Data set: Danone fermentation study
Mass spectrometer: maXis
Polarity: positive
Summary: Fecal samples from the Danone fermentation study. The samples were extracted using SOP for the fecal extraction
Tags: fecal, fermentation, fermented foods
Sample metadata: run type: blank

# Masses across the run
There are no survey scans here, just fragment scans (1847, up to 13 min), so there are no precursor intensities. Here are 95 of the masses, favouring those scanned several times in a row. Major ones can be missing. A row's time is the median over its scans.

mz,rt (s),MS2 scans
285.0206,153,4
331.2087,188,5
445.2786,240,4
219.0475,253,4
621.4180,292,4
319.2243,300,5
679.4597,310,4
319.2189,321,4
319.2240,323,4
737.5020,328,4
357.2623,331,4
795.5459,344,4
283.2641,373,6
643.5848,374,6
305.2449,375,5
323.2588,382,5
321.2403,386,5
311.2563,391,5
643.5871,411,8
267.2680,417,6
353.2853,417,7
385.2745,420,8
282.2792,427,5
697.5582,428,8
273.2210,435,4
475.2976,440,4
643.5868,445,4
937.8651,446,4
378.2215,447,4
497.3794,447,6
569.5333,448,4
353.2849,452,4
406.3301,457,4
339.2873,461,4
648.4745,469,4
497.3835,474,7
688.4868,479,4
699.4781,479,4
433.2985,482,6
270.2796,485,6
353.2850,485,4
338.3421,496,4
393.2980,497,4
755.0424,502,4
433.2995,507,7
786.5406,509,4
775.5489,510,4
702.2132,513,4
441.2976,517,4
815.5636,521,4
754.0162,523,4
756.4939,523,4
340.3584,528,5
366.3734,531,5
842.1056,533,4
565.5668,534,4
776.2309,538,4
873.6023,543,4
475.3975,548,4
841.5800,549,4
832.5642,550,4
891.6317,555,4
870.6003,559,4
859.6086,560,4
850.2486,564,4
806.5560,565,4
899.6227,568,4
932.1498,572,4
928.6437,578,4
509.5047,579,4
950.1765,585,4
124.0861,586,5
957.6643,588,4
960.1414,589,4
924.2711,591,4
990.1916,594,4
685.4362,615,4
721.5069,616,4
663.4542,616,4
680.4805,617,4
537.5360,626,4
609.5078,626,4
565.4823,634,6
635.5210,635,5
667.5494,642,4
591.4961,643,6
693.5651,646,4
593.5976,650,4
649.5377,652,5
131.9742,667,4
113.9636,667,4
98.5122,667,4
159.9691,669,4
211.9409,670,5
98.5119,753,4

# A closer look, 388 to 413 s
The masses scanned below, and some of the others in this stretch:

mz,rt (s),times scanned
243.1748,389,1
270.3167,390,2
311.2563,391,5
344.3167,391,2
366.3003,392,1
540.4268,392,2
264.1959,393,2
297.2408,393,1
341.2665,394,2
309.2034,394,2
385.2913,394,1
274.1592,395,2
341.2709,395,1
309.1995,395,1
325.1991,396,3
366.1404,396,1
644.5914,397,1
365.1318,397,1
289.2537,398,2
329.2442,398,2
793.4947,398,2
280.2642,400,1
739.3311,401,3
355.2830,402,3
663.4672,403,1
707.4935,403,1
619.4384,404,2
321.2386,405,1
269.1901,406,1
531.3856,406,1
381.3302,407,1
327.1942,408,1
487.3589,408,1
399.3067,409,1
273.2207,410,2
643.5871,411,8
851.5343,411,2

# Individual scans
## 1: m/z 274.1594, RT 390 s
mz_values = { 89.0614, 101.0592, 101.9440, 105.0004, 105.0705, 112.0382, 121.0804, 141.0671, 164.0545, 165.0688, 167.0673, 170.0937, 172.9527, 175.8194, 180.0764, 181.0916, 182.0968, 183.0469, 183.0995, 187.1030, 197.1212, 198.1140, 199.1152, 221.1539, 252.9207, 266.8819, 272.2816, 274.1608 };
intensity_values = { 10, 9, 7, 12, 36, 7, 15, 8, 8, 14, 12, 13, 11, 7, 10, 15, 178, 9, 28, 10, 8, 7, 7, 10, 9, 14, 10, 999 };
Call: Formula candidates: C20H20N+, score 0.29.

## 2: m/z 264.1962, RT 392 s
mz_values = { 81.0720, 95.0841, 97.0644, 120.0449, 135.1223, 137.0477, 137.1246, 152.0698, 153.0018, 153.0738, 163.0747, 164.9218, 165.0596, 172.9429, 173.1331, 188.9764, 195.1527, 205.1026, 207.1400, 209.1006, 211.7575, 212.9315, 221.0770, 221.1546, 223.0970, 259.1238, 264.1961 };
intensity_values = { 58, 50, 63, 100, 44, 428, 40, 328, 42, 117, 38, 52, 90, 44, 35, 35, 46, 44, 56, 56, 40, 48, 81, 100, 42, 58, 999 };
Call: Likely formula C16H25NO2 ([M+H]+, ion C16H26NO2+).
Peaks: 264.1961: C16H26NO2+ (precursor) | 221.1546: C14H21O2+ (loss of C2H5N) | 173.1331: C13H17+ (loss of C3H9NO2) | 163.0747: C10H11O2+ | 152.0698: C8H10NO2+ | 137.0477: C7H7NO2+• | 120.0449: C7H6NO+ | 97.0644: C6H9O+

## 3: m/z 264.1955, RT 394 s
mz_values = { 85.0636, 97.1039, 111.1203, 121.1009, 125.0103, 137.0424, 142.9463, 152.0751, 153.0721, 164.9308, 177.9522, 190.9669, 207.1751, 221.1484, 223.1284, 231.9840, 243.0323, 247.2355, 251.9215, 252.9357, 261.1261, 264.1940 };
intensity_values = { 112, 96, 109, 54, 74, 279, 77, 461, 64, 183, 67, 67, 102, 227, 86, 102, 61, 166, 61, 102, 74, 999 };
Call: Tentative composition C16H26NO2+. Some main peaks are unassigned, so the spectrum may be mixed.

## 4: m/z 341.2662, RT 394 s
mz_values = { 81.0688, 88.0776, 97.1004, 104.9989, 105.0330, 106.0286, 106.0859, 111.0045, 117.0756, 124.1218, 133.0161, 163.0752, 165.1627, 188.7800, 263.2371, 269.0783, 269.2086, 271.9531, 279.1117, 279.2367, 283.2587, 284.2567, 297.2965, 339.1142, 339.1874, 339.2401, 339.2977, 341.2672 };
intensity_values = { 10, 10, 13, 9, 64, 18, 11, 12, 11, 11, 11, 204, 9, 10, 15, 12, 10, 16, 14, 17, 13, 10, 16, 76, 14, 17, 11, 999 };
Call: Low-mass fragments fit 106.0859 C4H12NO2+, 97.1004 C7H13+.

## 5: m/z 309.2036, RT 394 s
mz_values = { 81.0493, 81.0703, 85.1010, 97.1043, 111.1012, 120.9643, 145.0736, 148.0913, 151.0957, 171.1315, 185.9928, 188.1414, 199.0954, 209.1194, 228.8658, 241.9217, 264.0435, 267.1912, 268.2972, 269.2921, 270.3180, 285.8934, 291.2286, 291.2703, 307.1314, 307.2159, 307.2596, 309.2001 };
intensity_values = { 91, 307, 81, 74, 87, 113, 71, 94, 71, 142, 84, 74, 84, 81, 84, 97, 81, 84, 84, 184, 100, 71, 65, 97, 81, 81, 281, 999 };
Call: Low-mass fragments fit 85.1010 C6H13+, 81.0703 C6H9+.

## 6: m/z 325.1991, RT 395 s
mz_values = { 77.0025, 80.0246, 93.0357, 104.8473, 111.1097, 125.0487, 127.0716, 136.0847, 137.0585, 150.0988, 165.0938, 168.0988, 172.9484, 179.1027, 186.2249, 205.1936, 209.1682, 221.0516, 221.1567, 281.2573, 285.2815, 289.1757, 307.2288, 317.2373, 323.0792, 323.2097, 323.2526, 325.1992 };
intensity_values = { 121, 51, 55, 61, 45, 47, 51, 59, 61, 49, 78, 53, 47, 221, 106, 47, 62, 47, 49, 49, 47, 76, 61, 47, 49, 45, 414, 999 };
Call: Composition C16H30NaO5+; not identified further. Another ion of the same compound would help confirm this.

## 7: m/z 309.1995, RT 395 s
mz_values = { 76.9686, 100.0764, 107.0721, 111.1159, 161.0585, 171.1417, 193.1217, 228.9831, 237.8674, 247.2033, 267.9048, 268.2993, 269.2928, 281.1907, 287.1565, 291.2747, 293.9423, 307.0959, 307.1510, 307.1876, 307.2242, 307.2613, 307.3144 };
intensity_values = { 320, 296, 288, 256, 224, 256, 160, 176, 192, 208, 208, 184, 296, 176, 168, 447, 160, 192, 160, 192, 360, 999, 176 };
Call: Low-mass fragments fit 111.1159 C8H15+, 100.0764 C5H10NO+.

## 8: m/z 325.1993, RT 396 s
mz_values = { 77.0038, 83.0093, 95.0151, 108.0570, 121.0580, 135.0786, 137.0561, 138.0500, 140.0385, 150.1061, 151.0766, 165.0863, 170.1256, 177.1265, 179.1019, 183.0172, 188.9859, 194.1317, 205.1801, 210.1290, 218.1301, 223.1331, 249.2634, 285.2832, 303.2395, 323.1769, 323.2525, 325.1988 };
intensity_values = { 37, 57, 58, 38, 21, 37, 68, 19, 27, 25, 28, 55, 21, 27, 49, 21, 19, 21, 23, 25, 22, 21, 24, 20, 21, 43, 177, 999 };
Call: Tentative composition C16H30NaO5+. Another ion of the same compound would help confirm this.

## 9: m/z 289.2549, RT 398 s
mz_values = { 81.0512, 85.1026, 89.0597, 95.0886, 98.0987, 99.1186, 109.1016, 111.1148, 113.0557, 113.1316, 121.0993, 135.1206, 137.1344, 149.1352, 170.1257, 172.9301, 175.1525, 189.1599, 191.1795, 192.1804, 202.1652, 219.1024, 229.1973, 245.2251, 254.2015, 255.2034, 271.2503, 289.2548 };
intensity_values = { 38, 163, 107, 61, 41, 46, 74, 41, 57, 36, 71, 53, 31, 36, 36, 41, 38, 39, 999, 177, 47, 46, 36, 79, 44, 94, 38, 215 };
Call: Low-mass fragments fit 109.1016 C8H13+, 89.0597 C4H9O2+.

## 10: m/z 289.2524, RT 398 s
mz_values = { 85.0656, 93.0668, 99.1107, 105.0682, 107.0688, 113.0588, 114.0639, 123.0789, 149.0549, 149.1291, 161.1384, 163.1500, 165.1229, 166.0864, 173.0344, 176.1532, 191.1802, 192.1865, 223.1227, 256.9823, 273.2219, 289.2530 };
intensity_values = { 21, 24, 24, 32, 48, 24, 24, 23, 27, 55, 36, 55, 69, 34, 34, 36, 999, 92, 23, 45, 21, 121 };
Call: Likely formula C20H32O ([M+H]+, ion C20H33O+).
Peaks: 289.2530: C20H33O+ (precursor) | 191.1802: C14H23+ (loss of C6H10O)
Ranked candidates for C20H32O [M+H]+: C=CCCC(=O)CC1C(=C)CCC2C(C)(C)CCCC12C: 14% | C=C1CCC2C(C)(CCC3C(C)(C)CCCC32C)C1C=O: 10% | C=C1CCC2C(C)(C)CCCC2(C)C1CC=C(C)C(C)=O: 3% | something else: 73%

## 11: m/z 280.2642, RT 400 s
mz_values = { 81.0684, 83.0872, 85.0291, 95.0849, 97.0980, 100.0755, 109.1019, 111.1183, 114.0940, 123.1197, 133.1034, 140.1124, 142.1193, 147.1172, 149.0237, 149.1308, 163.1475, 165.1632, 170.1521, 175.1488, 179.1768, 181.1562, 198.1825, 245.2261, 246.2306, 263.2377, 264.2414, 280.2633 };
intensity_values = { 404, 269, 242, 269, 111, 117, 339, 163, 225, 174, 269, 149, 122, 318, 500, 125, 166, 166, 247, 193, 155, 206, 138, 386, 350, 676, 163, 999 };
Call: Tentatively the lipid FA 18:2 amide (C18H33NO, [M+H]+).

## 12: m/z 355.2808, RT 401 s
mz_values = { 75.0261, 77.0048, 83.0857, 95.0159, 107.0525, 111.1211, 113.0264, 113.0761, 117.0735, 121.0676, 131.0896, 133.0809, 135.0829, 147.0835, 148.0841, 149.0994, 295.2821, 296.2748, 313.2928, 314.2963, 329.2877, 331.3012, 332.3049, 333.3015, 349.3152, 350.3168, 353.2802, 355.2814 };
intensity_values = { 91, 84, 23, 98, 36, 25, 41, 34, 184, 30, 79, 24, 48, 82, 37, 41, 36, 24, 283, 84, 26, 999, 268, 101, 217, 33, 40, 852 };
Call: Composition C19H40NaO4+; not identified further. Another ion of the same compound would help confirm this. Some main peaks are unassigned, so the spectrum may be mixed.

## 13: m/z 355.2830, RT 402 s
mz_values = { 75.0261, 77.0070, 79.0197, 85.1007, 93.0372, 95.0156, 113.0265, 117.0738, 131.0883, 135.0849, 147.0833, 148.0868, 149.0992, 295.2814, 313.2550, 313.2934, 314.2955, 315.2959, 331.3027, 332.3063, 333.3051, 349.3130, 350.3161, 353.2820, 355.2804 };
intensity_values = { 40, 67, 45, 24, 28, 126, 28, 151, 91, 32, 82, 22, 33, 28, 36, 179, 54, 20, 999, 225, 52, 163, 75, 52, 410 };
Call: Tentative composition C21H39O4+. A better scan would help confirm this. Some main peaks are unassigned, so the spectrum may be mixed.

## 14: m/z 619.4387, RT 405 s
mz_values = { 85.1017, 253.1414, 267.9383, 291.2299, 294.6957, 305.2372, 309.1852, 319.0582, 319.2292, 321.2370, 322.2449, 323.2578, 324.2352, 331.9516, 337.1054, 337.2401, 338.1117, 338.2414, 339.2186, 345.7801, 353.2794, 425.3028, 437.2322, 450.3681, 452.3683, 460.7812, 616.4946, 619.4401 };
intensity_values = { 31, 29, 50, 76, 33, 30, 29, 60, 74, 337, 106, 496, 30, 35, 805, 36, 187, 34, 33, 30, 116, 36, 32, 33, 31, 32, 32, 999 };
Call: Tentative composition C31H64NaO10+. Another ion of the same compound would help confirm this.

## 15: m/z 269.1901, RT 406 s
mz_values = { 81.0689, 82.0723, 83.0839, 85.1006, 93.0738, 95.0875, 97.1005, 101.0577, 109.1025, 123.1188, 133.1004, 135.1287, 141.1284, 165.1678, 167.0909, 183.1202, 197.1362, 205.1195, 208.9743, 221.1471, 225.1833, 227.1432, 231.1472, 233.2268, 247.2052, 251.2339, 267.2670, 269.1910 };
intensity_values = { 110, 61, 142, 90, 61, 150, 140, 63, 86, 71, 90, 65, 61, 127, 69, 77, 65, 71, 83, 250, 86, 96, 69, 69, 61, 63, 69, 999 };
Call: Mass differences fit C3H6 to 227.1432. Low-mass fragments fit 133.1004 C10H13+, 97.1005 C7H13+, 85.1006 C6H13+, 81.0689 C6H9+.

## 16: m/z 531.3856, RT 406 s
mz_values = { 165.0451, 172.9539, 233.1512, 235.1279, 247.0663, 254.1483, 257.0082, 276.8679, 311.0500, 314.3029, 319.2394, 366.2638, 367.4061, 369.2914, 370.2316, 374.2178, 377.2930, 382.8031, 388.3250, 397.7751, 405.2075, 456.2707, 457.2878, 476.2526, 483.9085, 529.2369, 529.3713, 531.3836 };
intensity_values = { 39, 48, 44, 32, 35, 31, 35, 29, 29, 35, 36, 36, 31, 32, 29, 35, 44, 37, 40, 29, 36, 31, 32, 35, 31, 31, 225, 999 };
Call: Tentative composition C27H56NaO8+. Another ion of the same compound would help confirm this.

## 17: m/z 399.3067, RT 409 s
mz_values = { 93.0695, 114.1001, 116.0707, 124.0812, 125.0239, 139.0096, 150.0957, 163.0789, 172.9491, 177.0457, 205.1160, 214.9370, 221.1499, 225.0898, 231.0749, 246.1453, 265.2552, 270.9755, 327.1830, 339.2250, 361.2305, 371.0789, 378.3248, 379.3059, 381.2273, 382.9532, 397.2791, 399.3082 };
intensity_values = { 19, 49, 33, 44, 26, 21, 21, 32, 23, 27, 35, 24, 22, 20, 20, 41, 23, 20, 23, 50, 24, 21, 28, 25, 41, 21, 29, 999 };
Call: Tentative composition C21H44NaO5+. Another ion of the same compound would help confirm this.

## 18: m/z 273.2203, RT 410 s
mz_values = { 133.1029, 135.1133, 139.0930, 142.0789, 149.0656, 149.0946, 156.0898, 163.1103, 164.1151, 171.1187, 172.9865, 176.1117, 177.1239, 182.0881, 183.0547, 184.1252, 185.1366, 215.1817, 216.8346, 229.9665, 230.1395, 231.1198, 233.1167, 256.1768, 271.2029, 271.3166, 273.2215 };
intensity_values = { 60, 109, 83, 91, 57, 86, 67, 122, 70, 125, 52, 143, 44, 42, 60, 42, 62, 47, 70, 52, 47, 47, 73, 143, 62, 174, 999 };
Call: Composition C19H29O+; not identified further. May be an in-source fragment.

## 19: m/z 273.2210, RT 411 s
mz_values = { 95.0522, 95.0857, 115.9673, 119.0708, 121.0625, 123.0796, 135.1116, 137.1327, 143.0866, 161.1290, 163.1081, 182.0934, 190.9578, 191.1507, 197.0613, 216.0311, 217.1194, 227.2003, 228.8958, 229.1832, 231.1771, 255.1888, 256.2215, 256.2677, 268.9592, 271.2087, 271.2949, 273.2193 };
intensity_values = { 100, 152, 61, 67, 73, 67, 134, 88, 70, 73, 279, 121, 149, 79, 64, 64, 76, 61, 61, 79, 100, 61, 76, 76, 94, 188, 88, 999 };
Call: Tentative composition C19H29O+.

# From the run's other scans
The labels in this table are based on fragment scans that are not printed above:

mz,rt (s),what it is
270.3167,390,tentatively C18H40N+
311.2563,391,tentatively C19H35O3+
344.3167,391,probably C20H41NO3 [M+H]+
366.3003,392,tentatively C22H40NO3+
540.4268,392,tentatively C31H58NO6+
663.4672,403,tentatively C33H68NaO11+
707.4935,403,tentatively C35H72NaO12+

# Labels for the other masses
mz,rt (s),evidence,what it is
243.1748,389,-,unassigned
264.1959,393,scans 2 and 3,probably C16H25NO2 [M+H]+
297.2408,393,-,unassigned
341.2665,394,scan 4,unassigned
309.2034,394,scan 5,unassigned
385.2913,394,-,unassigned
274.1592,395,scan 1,unassigned
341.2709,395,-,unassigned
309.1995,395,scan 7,unassigned
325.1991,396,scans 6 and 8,probably C16H30NaO5+
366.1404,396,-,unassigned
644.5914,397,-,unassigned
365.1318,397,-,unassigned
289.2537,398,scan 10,probably C20H32O [M+H]+
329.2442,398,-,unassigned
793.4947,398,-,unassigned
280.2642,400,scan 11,"tentatively FA 18:2 amide, C18H33NO [M+H]+"
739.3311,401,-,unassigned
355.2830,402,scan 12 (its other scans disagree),probably C19H40NaO4+ (the spectrum may be mixed)
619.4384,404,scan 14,tentatively C31H64NaO10+
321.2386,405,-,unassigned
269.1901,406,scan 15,unassigned
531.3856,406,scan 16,tentatively C27H56NaO8+
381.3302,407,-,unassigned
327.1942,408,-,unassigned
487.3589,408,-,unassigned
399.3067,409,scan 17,tentatively C21H44NaO5+
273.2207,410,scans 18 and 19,probably C19H29O+
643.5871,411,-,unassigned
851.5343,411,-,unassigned